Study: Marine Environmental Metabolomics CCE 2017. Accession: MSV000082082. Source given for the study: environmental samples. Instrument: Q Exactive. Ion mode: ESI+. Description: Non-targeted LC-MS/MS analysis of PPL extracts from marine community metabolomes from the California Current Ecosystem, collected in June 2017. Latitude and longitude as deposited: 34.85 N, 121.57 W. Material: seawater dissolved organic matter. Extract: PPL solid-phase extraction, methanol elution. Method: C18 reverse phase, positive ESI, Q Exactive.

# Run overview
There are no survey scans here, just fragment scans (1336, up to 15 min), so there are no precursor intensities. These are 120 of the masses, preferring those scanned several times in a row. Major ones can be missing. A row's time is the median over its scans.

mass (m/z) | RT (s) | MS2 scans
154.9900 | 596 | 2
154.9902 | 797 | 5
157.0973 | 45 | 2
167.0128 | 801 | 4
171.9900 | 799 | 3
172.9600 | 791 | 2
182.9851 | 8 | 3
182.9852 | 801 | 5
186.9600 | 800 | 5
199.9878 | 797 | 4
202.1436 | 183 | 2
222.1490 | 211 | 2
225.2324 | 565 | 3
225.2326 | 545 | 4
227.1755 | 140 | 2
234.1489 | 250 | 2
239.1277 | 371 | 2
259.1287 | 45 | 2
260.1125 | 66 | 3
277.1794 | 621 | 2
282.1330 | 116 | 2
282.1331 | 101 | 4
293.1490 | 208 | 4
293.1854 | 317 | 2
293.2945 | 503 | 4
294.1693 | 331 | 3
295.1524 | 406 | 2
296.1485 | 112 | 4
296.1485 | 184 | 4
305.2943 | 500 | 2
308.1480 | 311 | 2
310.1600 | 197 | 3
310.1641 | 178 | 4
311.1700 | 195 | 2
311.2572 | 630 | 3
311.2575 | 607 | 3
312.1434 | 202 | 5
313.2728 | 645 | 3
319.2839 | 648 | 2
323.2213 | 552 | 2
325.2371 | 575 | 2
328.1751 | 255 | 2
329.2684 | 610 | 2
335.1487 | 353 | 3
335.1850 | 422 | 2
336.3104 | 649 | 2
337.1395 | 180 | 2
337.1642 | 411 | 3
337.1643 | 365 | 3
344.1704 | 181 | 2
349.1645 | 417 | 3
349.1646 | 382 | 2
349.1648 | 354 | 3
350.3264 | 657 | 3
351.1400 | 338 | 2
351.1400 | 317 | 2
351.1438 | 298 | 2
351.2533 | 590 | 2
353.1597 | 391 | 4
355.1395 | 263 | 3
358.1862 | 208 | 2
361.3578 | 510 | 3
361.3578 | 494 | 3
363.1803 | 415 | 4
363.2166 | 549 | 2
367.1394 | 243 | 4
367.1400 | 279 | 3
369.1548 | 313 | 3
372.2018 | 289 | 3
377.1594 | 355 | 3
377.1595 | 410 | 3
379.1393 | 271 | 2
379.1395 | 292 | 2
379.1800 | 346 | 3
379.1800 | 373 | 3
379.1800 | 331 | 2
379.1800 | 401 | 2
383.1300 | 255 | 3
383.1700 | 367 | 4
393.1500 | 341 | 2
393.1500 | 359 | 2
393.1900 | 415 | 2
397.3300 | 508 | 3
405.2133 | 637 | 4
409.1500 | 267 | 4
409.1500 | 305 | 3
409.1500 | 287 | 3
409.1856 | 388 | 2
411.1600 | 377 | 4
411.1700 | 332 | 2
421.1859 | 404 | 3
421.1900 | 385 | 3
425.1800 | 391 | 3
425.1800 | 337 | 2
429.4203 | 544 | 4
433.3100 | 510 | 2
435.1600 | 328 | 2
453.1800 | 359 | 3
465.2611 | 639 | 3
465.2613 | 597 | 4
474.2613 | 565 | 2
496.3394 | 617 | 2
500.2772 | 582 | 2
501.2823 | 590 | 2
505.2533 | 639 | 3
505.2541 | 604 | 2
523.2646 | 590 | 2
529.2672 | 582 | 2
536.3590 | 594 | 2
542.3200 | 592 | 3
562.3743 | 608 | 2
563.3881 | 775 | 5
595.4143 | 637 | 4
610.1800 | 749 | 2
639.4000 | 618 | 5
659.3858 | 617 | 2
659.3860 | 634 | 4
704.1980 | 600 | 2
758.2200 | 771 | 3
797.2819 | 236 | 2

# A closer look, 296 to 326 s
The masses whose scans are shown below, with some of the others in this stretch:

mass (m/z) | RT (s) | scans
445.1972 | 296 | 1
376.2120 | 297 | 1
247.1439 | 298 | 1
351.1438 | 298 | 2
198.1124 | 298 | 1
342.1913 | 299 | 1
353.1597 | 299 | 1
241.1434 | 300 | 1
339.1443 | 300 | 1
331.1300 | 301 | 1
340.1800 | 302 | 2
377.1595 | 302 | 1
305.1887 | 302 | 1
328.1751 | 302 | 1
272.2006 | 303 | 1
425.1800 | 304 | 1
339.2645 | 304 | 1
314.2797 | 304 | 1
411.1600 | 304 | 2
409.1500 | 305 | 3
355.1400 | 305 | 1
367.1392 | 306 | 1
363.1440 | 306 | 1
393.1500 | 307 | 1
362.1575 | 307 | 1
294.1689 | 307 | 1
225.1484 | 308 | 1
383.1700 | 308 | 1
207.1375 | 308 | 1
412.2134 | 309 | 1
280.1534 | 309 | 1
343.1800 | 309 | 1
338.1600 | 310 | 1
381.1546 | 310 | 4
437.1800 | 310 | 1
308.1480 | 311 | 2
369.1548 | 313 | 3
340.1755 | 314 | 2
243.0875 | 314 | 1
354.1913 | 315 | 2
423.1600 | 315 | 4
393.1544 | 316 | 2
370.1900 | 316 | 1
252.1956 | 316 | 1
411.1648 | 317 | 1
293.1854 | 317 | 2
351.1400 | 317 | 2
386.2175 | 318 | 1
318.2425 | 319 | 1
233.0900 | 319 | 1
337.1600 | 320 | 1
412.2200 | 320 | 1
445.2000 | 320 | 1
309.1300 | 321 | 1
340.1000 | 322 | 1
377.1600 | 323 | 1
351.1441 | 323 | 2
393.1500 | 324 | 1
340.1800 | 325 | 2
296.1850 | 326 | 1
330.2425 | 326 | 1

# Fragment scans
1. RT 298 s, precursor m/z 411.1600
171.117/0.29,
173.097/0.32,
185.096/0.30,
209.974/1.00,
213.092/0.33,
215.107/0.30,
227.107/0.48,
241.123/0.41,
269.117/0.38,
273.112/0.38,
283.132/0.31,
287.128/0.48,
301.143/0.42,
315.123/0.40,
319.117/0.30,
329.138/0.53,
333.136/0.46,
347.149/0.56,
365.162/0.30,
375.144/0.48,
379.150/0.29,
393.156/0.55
Likely calcium adduct ion: CaC15H33NO7S+.

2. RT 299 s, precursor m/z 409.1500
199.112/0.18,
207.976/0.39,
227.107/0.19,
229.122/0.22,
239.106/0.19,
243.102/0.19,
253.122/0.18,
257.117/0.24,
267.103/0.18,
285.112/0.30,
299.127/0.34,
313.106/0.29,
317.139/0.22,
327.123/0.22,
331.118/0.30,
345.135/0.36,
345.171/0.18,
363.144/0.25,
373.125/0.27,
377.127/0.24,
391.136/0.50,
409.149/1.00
Ion formula C20H25O9+; adduct and structure open.
Peak formulas, by exact mass:
  199.112 = C14H15O+
  227.107 = C15H15O2+
  229.122 = C15H17O2+
  239.106 = C16H15O2+
  243.102 = C15H15O3+
  253.122 = C17H17O2+
  257.117 = C16H17O3+
  285.112 = C17H17O4+
  299.127 = C18H19O4+
  313.106 = C18H17O5+
  317.139 = C18H21O5+
  327.123 = C19H19O5+
  331.118 = C18H19O6+
  363.144 = C19H23O7+
  409.149 = C20H25O9+ (precursor)

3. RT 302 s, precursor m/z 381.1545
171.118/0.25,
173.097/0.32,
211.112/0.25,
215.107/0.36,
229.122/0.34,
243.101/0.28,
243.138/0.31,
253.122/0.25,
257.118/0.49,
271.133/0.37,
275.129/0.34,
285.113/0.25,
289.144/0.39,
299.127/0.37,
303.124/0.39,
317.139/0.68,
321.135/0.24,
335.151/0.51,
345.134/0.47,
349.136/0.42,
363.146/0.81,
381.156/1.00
Ion C19H25O8+, likely [M+H]+ of C19H24O8; structure open.
Peak formulas, by exact mass:
  171.118 = C13H15+
  173.097 = C12H13O+
  211.112 = C15H15O+
  215.107 = C14H15O2+
  229.122 = C15H17O2+
  243.101 = C15H15O3+
  243.138 = C16H19O2+
  253.122 = C17H17O2+
  257.118 = C16H17O3+
  271.133 = C17H19O3+
  275.129 = C16H19O4+
  285.113 = C17H17O4+
  289.144 = C17H21O4+
  299.127 = C18H19O4+
  303.124 = C17H19O5+
  317.139 = C18H21O5+
  345.134 = C19H21O6+
  381.156 = C19H25O8+ (precursor)

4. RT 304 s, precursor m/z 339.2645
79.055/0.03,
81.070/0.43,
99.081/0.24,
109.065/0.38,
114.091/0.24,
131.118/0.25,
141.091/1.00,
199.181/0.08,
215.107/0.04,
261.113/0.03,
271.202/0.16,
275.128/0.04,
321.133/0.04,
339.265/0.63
Tentative composition C19H35N2O3+.
Peak formulas, by exact mass:
  81.070 = C6H9+
  99.081 = C6H11O+
  109.065 = C7H9O+
  114.091 = C6H12NO+
  131.118 = C6H15N2O+
  141.091 = C8H13O2+
  199.181 = C11H23N2O+
  271.202 = C14H27N2O3+
  339.265 = C19H35N2O3+ (precursor)

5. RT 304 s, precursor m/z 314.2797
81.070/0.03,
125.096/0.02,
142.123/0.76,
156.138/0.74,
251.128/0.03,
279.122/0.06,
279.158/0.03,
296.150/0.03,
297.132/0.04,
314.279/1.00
Formula C17H35N3O2 ([M+H]+), rings plus double bonds: 2. No structure assigned.
Peak formulas, by exact mass:
  142.123 = C8H16NO+
  156.138 = C9H18NO+
  314.279 = C17H36N3O2+ (precursor)

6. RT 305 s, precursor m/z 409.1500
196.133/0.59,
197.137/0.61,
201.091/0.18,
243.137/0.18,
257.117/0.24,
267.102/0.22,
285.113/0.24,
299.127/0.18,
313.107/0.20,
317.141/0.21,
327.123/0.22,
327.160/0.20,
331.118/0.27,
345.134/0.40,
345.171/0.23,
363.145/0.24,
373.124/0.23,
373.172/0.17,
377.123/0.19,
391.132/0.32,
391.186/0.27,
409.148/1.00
Ion C20H25O9+, likely [M+H]+ of C20H24O9; structure open.
Peak formulas, by exact mass:
  201.091 = C13H13O2+
  243.137 = C16H19O2+
  257.117 = C16H17O3+
  267.102 = C17H15O3+
  285.113 = C17H17O4+
  299.127 = C18H19O4+
  313.107 = C18H17O5+
  327.123 = C19H19O5+
  331.118 = C18H19O6+
  345.134 = C19H21O6+
  377.123 = C19H21O8+
  409.148 = C20H25O9+ (precursor)
Ranked candidates for C20H24O9 [M+H]+:
  Eurycomanone, C=C1C(O)C2(O)OCC34C(CC5C(C)=CC(=O)C(O)C5(C)C23)OC(=O)C(O)C14O, p=0.15
  CC1C(=O)OC2C(O)C34C5CC(C(C)(C)C)C36CC(=O)OC6OC4(C(=O)O5)C12O, p=0.04
  COC(=O)C(C)C1OC(=O)C=C2C1C(O)C1OC(=O)C3(C)C(O)C4OC4C2(C)C13 (in silico), p=0.03
  not listed, p=0.78

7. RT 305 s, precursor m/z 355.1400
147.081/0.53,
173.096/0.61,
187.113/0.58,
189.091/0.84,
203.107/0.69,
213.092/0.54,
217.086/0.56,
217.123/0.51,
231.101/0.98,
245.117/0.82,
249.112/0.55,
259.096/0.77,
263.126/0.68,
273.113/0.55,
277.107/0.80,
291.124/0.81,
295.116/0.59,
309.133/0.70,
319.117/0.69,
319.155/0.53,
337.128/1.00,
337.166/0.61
Ion C17H23O8+, likely [M+H]+ of C17H22O8; structure open.
Peak formulas, by exact mass:
  147.081 = C10H11O+
  173.096 = C12H13O+
  187.113 = C13H15O+
  189.091 = C12H13O2+
  203.107 = C13H15O2+
  213.092 = C14H13O2+
  217.086 = C13H13O3+
  217.123 = C14H17O2+
  231.101 = C14H15O3+
  245.117 = C15H17O3+
  249.112 = C14H17O4+
  259.096 = C15H15O4+
  273.113 = C16H17O4+
  277.107 = C15H17O5+
  291.124 = C16H19O5+
  309.133 = C16H21O6+
  319.117 = C17H19O6+
  337.128 = C17H21O7+

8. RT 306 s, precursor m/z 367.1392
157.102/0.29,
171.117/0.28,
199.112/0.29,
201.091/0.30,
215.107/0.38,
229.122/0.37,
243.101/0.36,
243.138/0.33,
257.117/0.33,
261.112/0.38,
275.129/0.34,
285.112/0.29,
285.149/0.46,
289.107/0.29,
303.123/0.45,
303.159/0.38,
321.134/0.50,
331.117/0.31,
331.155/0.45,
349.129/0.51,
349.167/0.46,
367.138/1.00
Ion C18H23O8+, likely [M+H]+ of C18H22O8; structure open.
Peak formulas, by exact mass:
  157.102 = C12H13+
  171.117 = C13H15+
  199.112 = C14H15O+
  201.091 = C13H13O2+
  215.107 = C14H15O2+
  229.122 = C15H17O2+
  243.101 = C15H15O3+
  243.138 = C16H19O2+
  257.117 = C16H17O3+
  261.112 = C15H17O4+
  275.129 = C16H19O4+
  285.112 = C17H17O4+
  289.107 = C16H17O5+
  303.123 = C17H19O5+
  321.134 = C17H21O6+
  331.117 = C18H19O6+
  349.129 = C18H21O7+
  367.138 = C18H23O8+ (precursor)

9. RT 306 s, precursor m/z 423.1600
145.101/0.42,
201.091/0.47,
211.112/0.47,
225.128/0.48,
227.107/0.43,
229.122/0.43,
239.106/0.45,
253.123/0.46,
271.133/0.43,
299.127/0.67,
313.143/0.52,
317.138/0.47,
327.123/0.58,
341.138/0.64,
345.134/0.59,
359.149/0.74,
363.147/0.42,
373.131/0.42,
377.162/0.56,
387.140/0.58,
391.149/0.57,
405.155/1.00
Likely calcium adduct ion: CaC16H33NO7S+. A better scan would help confirm this.

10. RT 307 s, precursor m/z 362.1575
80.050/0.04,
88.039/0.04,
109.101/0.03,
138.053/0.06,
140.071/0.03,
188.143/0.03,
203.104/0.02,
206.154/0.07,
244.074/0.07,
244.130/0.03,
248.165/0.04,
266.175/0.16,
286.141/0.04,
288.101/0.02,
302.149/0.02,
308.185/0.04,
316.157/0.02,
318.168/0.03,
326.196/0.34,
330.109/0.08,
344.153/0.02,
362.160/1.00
By mass alone: 140.071 C7H10NO2+, 109.101 C8H13+, 88.039 C3H6NO2+, 80.050 C5H6N+.

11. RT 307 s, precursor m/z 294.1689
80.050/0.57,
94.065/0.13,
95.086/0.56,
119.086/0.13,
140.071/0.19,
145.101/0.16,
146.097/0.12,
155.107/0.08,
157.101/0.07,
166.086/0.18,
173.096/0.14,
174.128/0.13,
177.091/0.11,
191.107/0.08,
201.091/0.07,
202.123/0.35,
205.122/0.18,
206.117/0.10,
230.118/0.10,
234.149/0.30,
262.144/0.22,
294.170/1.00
Ion formula C16H24NO4+; adduct and structure open.
Peak formulas, by exact mass:
  80.050 = C5H6N+
  94.065 = C6H8N+
  95.086 = C7H11+
  119.086 = C9H11+
  140.071 = C7H10NO2+
  145.101 = C11H13+
  146.097 = C10H12N+
  155.107 = C9H15O2+
  157.101 = C12H13+
  166.086 = C9H12NO2+
  173.096 = C12H13O+
  174.128 = C12H16N+
  177.091 = C11H13O2+
  191.107 = C12H15O2+
  201.091 = C13H13O2+
  202.123 = C13H16NO+
  205.122 = C13H17O2+
  206.117 = C12H16NO2+
  230.118 = C14H16NO2+
  234.149 = C14H20NO2+
  262.144 = C15H20NO3+
  294.170 = C16H24NO4+ (precursor)

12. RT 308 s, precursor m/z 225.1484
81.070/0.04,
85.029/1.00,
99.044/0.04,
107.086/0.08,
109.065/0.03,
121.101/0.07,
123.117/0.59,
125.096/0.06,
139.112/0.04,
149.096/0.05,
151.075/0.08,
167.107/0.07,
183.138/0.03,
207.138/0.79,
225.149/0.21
Ion C13H21O3+, likely [M+H]+ of C13H20O3; structure open.
Peak formulas, by exact mass:
  85.029 = C4H5O2+
  99.044 = C5H7O2+
  107.086 = C8H11+
  121.101 = C9H13+
  123.117 = C9H15+
  125.096 = C8H13O+
  139.112 = C9H15O+
  149.096 = C10H13O+
  151.075 = C9H11O2+
  167.107 = C10H15O2+
  207.138 = C13H19O2+
  225.149 = C13H21O3+ (precursor)

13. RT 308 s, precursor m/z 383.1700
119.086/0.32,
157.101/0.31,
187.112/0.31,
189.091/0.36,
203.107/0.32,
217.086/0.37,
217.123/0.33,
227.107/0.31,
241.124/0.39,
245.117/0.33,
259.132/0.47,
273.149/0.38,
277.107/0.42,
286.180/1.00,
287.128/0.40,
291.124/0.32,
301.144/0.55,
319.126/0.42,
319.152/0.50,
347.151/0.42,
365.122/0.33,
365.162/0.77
Ion C19H27O8+, likely [M+H]+ of C19H26O8; structure open.
Peak formulas, by exact mass:
  119.086 = C9H11+
  157.101 = C12H13+
  187.112 = C13H15O+
  189.091 = C12H13O2+
  203.107 = C13H15O2+
  217.086 = C13H13O3+
  217.123 = C14H17O2+
  245.117 = C15H17O3+
  273.149 = C17H21O3+
  277.107 = C15H17O5+
  287.128 = C17H19O4+
  291.124 = C16H19O5+
  301.144 = C18H21O4+

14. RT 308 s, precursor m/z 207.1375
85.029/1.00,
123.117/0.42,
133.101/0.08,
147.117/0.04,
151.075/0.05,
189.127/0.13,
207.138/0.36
Elutes with scan 12, and together they fit one molecule, C13H20O3, as [M+H]+ there and [M+H-H2O]+ here. That would make the ion C13H19O2+.
Peak formulas, by exact mass:
  85.029 = C4H5O2+
  123.117 = C9H15+
  133.101 = C10H13+
  147.117 = C11H15+
  151.075 = C9H11O2+
  189.127 = C13H17O+
  207.138 = C13H19O2+ (precursor)

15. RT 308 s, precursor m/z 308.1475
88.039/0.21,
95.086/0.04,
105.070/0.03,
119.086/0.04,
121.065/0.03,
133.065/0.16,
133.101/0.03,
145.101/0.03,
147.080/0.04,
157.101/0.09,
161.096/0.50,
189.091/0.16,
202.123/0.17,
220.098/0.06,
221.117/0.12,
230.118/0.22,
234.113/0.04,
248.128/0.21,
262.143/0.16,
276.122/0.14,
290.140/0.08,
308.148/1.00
Ion formula C16H22NO5+; adduct and structure open. Likely class: Carboxylic acids and derivatives.
Peak formulas, by exact mass:
  88.039 = C3H6NO2+
  95.086 = C7H11+
  105.070 = C8H9+
  119.086 = C9H11+
  121.065 = C8H9O+
  133.065 = C9H9O+
  133.101 = C10H13+
  145.101 = C11H13+
  147.080 = C10H11O+
  157.101 = C12H13+
  161.096 = C11H13O+
  189.091 = C12H13O2+
  202.123 = C13H16NO+
  220.098 = C12H14NO3+
  221.117 = C13H17O3+
  230.118 = C14H16NO2+
  234.113 = C13H16NO3+
  248.128 = C14H18NO3+
  262.143 = C15H20NO3+
  276.122 = C15H18NO4+
  290.140 = C16H20NO4+
  308.148 = C16H22NO5+ (precursor)

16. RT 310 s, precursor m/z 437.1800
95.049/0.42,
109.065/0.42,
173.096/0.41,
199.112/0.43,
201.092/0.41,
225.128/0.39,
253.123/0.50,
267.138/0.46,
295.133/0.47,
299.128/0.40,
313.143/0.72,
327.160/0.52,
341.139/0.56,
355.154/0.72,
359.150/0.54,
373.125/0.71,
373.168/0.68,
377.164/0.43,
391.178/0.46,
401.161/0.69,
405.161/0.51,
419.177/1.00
Ion C22H29O9+, likely [M+H]+ of C22H28O9; structure open.
Peak formulas, by exact mass:
  95.049 = C6H7O+
  109.065 = C7H9O+
  173.096 = C12H13O+
  199.112 = C14H15O+
  201.092 = C13H13O2+
  225.128 = C16H17O+
  253.123 = C17H17O2+
  267.138 = C18H19O2+
  295.133 = C19H19O3+
  299.128 = C18H19O4+
  313.143 = C19H21O4+
  327.160 = C20H23O4+
  341.139 = C20H21O5+
  355.154 = C21H23O5+
  359.150 = C20H23O6+
  401.161 = C22H25O7+

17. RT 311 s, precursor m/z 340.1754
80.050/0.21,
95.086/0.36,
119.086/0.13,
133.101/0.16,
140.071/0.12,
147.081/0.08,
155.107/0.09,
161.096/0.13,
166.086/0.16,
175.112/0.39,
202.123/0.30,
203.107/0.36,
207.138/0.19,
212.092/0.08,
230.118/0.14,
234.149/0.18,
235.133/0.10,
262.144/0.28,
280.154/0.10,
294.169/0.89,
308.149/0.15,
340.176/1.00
Ion C17H26NO6+, likely [M+H]+ of C17H25NO6; structure open. Likely class: Carboxylic acids and derivatives.
Peak formulas, by exact mass:
  80.050 = C5H6N+
  95.086 = C7H11+
  119.086 = C9H11+
  133.101 = C10H13+
  140.071 = C7H10NO2+
  147.081 = C10H11O+
  155.107 = C9H15O2+
  161.096 = C11H13O+
  166.086 = C9H12NO2+
  175.112 = C12H15O+
  202.123 = C13H16NO+
  203.107 = C13H15O2+
  207.138 = C13H19O2+
  212.092 = C10H14NO4+
  230.118 = C14H16NO2+
  234.149 = C14H20NO2+
  235.133 = C14H19O3+
  262.144 = C15H20NO3+
  280.154 = C15H22NO4+
  294.169 = C16H24NO4+
  308.149 = C16H22NO5+
  340.176 = C17H26NO6+ (precursor)

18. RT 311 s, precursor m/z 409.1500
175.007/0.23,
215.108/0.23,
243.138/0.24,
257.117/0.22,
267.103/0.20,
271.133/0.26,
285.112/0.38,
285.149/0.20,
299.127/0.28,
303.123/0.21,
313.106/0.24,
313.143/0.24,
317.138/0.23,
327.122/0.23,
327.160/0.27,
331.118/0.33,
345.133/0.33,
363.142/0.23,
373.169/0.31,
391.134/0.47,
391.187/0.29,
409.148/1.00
Ion C20H25O9+, likely [M+H]+ of C20H24O9; structure open.
Peak formulas, by exact mass:
  243.138 = C16H19O2+
  257.117 = C16H17O3+
  271.133 = C17H19O3+
  285.112 = C17H17O4+
  285.149 = C18H21O3+
  299.127 = C18H19O4+
  303.123 = C17H19O5+
  313.143 = C19H21O4+
  317.138 = C18H21O5+
  327.122 = C19H19O5+
  331.118 = C18H19O6+
  345.133 = C19H21O6+
  409.148 = C20H25O9+ (precursor)

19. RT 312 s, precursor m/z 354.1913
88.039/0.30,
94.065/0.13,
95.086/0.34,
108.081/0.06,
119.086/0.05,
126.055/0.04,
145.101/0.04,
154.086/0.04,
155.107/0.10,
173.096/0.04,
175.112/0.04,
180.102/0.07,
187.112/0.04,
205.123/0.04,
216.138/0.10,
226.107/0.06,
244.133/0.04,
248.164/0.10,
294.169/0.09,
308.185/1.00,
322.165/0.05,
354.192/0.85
Ion C18H28NO6+, likely [M+H]+ of C18H27NO6; structure open. Likely class: Carboxylic acids and derivatives.
Peak formulas, by exact mass:
  88.039 = C3H6NO2+
  94.065 = C6H8N+
  95.086 = C7H11+
  108.081 = C7H10N+
  119.086 = C9H11+
  145.101 = C11H13+
  154.086 = C8H12NO2+
  155.107 = C9H15O2+
  180.102 = C10H14NO2+
  205.123 = C13H17O2+
  216.138 = C14H18NO+
  226.107 = C11H16NO4+
  244.133 = C15H18NO2+
  248.164 = C15H22NO2+
  294.169 = C16H24NO4+
  308.185 = C17H26NO4+
  322.165 = C17H24NO5+
  354.192 = C18H28NO6+ (precursor)

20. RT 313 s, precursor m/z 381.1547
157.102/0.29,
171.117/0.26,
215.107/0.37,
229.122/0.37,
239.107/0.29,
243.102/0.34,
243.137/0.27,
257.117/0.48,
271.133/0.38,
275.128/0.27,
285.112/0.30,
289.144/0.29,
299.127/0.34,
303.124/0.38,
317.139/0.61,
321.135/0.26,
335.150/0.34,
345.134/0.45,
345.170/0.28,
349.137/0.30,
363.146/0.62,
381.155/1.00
Ion C19H25O8+, likely [M+H]+ of C19H24O8; structure open.
Peak formulas, by exact mass:
  157.102 = C12H13+
  171.117 = C13H15+
  215.107 = C14H15O2+
  229.122 = C15H17O2+
  239.107 = C16H15O2+
  243.102 = C15H15O3+
  257.117 = C16H17O3+
  271.133 = C17H19O3+
  275.128 = C16H19O4+
  285.112 = C17H17O4+
  289.144 = C17H21O4+
  299.127 = C18H19O4+
  303.124 = C17H19O5+
  317.139 = C18H21O5+
  335.150 = C18H23O6+
  345.134 = C19H21O6+
  381.155 = C19H25O8+ (precursor)

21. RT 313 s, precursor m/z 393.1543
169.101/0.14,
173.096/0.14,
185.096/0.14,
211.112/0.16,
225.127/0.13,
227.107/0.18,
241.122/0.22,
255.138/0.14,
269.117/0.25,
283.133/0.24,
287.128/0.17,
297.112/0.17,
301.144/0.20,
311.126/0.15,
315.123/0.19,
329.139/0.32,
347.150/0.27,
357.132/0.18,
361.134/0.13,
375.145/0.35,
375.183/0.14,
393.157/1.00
Ion formula C20H25O8+; adduct and structure open.
Peak formulas, by exact mass:
  169.101 = C13H13+
  173.096 = C12H13O+
  185.096 = C13H13O+
  211.112 = C15H15O+
  225.127 = C16H17O+
  227.107 = C15H15O2+
  241.122 = C16H17O2+
  255.138 = C17H19O2+
  269.117 = C17H17O3+
  283.133 = C18H19O3+
  287.128 = C17H19O4+
  297.112 = C18H17O4+
  301.144 = C18H21O4+
  315.123 = C18H19O5+
  329.139 = C19H21O5+
  347.150 = C19H23O6+
  375.145 = C20H23O7+
  393.157 = C20H25O8+ (precursor)

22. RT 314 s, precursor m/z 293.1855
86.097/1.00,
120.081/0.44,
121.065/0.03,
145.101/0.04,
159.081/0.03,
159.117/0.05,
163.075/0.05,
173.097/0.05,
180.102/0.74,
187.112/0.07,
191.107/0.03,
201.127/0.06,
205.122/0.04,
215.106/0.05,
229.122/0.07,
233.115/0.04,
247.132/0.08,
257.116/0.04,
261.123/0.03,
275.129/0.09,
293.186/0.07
[M+H]+ of C16H24N2O3; a weak lead is COC(=O)C(Cc1ccccc1)NC(=O)C(N)CC(C)C or something close to it.
Peak formulas, by exact mass:
  86.097 = C5H12N+
  120.081 = C8H10N+
  145.101 = C11H13+
  159.117 = C12H15+
  163.075 = C10H11O2+
  173.097 = C12H13O+
  180.102 = C10H14NO2+
  187.112 = C13H15O+
  201.127 = C14H17O+
  215.106 = C14H15O2+
  229.122 = C15H17O2+
  247.132 = C15H19O3+
  293.186 = C16H25N2O3+ (precursor)
Ranked candidates for C16H24N2O3 [M+H]+:
  COC(=O)C(Cc1ccccc1)NC(=O)C(N)CC(C)C, p=0.39
  not listed, p=0.61

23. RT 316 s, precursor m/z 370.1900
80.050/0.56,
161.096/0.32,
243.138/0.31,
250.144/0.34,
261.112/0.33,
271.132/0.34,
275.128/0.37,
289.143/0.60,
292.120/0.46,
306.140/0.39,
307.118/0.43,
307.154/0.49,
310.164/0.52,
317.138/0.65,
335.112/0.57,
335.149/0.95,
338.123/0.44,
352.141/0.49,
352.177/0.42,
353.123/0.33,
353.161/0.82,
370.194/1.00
By mass alone: 80.050 C5H6N+.

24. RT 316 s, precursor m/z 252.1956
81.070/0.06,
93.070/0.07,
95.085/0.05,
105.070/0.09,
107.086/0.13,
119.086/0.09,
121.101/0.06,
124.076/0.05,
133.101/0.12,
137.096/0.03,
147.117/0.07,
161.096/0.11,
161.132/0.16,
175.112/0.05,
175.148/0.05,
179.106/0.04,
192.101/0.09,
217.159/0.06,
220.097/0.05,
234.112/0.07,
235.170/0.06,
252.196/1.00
Ion formula C15H26NO2+; adduct and structure open.
Peak formulas, by exact mass:
  81.070 = C6H9+
  93.070 = C7H9+
  95.085 = C7H11+
  105.070 = C8H9+
  107.086 = C8H11+
  119.086 = C9H11+
  121.101 = C9H13+
  124.076 = C7H10NO+
  133.101 = C10H13+
  137.096 = C9H13O+
  147.117 = C11H15+
  161.132 = C12H17+
  175.112 = C12H15O+
  175.148 = C13H19+
  179.106 = C11H15O2+
  217.159 = C15H21O+
  235.170 = C15H23O2+
  252.196 = C15H26NO2+ (precursor)

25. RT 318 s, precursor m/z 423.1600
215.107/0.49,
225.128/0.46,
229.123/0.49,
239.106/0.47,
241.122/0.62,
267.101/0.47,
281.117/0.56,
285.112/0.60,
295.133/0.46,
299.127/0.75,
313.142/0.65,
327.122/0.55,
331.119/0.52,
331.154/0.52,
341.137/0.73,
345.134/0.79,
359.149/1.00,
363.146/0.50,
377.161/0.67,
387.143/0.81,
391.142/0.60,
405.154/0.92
Likely calcium adduct ion: CaC16H33NO7S+.

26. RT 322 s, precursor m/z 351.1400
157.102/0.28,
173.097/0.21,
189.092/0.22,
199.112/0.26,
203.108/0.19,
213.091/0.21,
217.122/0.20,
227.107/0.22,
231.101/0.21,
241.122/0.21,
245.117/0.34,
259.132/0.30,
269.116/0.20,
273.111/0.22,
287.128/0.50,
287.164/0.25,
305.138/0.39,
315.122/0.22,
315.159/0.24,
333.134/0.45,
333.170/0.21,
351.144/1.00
Likely calcium adduct ion: CaC18H28O2Cl+.

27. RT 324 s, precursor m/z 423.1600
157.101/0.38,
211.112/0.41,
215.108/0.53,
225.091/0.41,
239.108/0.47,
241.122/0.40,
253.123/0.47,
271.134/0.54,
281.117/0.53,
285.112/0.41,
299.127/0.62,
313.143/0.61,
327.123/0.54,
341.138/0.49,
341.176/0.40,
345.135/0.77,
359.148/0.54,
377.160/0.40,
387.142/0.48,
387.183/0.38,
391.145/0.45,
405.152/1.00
Likely calcium adduct ion: CaC16H33NO7S+.

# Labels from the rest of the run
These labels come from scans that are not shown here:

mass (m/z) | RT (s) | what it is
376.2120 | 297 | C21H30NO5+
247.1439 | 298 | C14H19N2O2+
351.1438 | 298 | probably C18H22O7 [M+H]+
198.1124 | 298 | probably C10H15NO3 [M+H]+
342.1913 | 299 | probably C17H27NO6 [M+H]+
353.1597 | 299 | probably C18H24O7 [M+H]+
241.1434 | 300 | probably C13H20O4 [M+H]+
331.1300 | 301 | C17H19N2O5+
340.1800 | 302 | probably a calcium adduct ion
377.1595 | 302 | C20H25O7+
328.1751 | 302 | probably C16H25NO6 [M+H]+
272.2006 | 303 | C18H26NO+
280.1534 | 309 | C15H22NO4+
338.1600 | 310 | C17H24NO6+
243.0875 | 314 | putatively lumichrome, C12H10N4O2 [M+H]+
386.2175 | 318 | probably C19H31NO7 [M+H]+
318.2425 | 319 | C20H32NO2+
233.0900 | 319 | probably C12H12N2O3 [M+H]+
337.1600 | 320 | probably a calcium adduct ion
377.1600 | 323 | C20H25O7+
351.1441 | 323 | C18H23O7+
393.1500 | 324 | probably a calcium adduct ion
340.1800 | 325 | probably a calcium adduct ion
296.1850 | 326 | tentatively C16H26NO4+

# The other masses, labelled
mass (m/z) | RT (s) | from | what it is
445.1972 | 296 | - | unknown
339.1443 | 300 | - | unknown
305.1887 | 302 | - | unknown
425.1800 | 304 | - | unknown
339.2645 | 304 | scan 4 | tentatively C19H35N2O3+
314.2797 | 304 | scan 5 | probably C17H35N3O2 [M+H]+
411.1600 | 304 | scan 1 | probably a calcium adduct ion
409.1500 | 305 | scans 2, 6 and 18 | probably C20H24O9 [M+H]+
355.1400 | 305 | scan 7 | probably C17H22O8 [M+H]+
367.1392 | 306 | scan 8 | probably C18H22O8 [M+H]+
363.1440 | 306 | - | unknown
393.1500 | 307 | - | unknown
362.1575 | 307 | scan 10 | unknown
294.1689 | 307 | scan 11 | C16H24NO4+
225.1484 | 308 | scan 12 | probably C13H20O3 [M+H]+
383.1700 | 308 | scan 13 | probably C19H26O8 [M+H]+
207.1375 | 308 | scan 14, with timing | probably [M+H-H2O]+ of the molecule that gives 225.1484 (C13H20O3)
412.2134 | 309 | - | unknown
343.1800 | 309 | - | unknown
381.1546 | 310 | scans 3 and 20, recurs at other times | probably C19H24O8 [M+H]+ (perhaps background, or a peak's tail)
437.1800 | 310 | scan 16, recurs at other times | probably C22H28O9 [M+H]+ (perhaps background, or a peak's tail)
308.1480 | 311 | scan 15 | C16H22NO5+
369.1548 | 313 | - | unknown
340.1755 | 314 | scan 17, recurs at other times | probably C17H25NO6 [M+H]+ (perhaps background, or a peak's tail)
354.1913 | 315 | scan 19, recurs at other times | probably C18H27NO6 [M+H]+ (perhaps background, or a peak's tail)
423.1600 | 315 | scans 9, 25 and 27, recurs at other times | probably a calcium adduct ion (perhaps background, or a peak's tail)
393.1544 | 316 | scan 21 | C20H25O8+
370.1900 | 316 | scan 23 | unknown
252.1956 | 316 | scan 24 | C15H26NO2+
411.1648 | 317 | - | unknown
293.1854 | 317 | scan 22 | tentatively COC(=O)C(Cc1ccccc1)NC(=O)C(N)CC(C)C or an isomer, C16H24N2O3 [M+H]+
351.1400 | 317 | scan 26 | probably a calcium adduct ion
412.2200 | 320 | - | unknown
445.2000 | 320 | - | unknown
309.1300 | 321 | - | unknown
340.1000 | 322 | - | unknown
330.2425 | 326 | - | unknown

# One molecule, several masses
- At 308 s, 2 masses probably come from one molecule, C13H20O3: 225.1484 [M+H]+ and 207.1375 [M+H-H2O]+.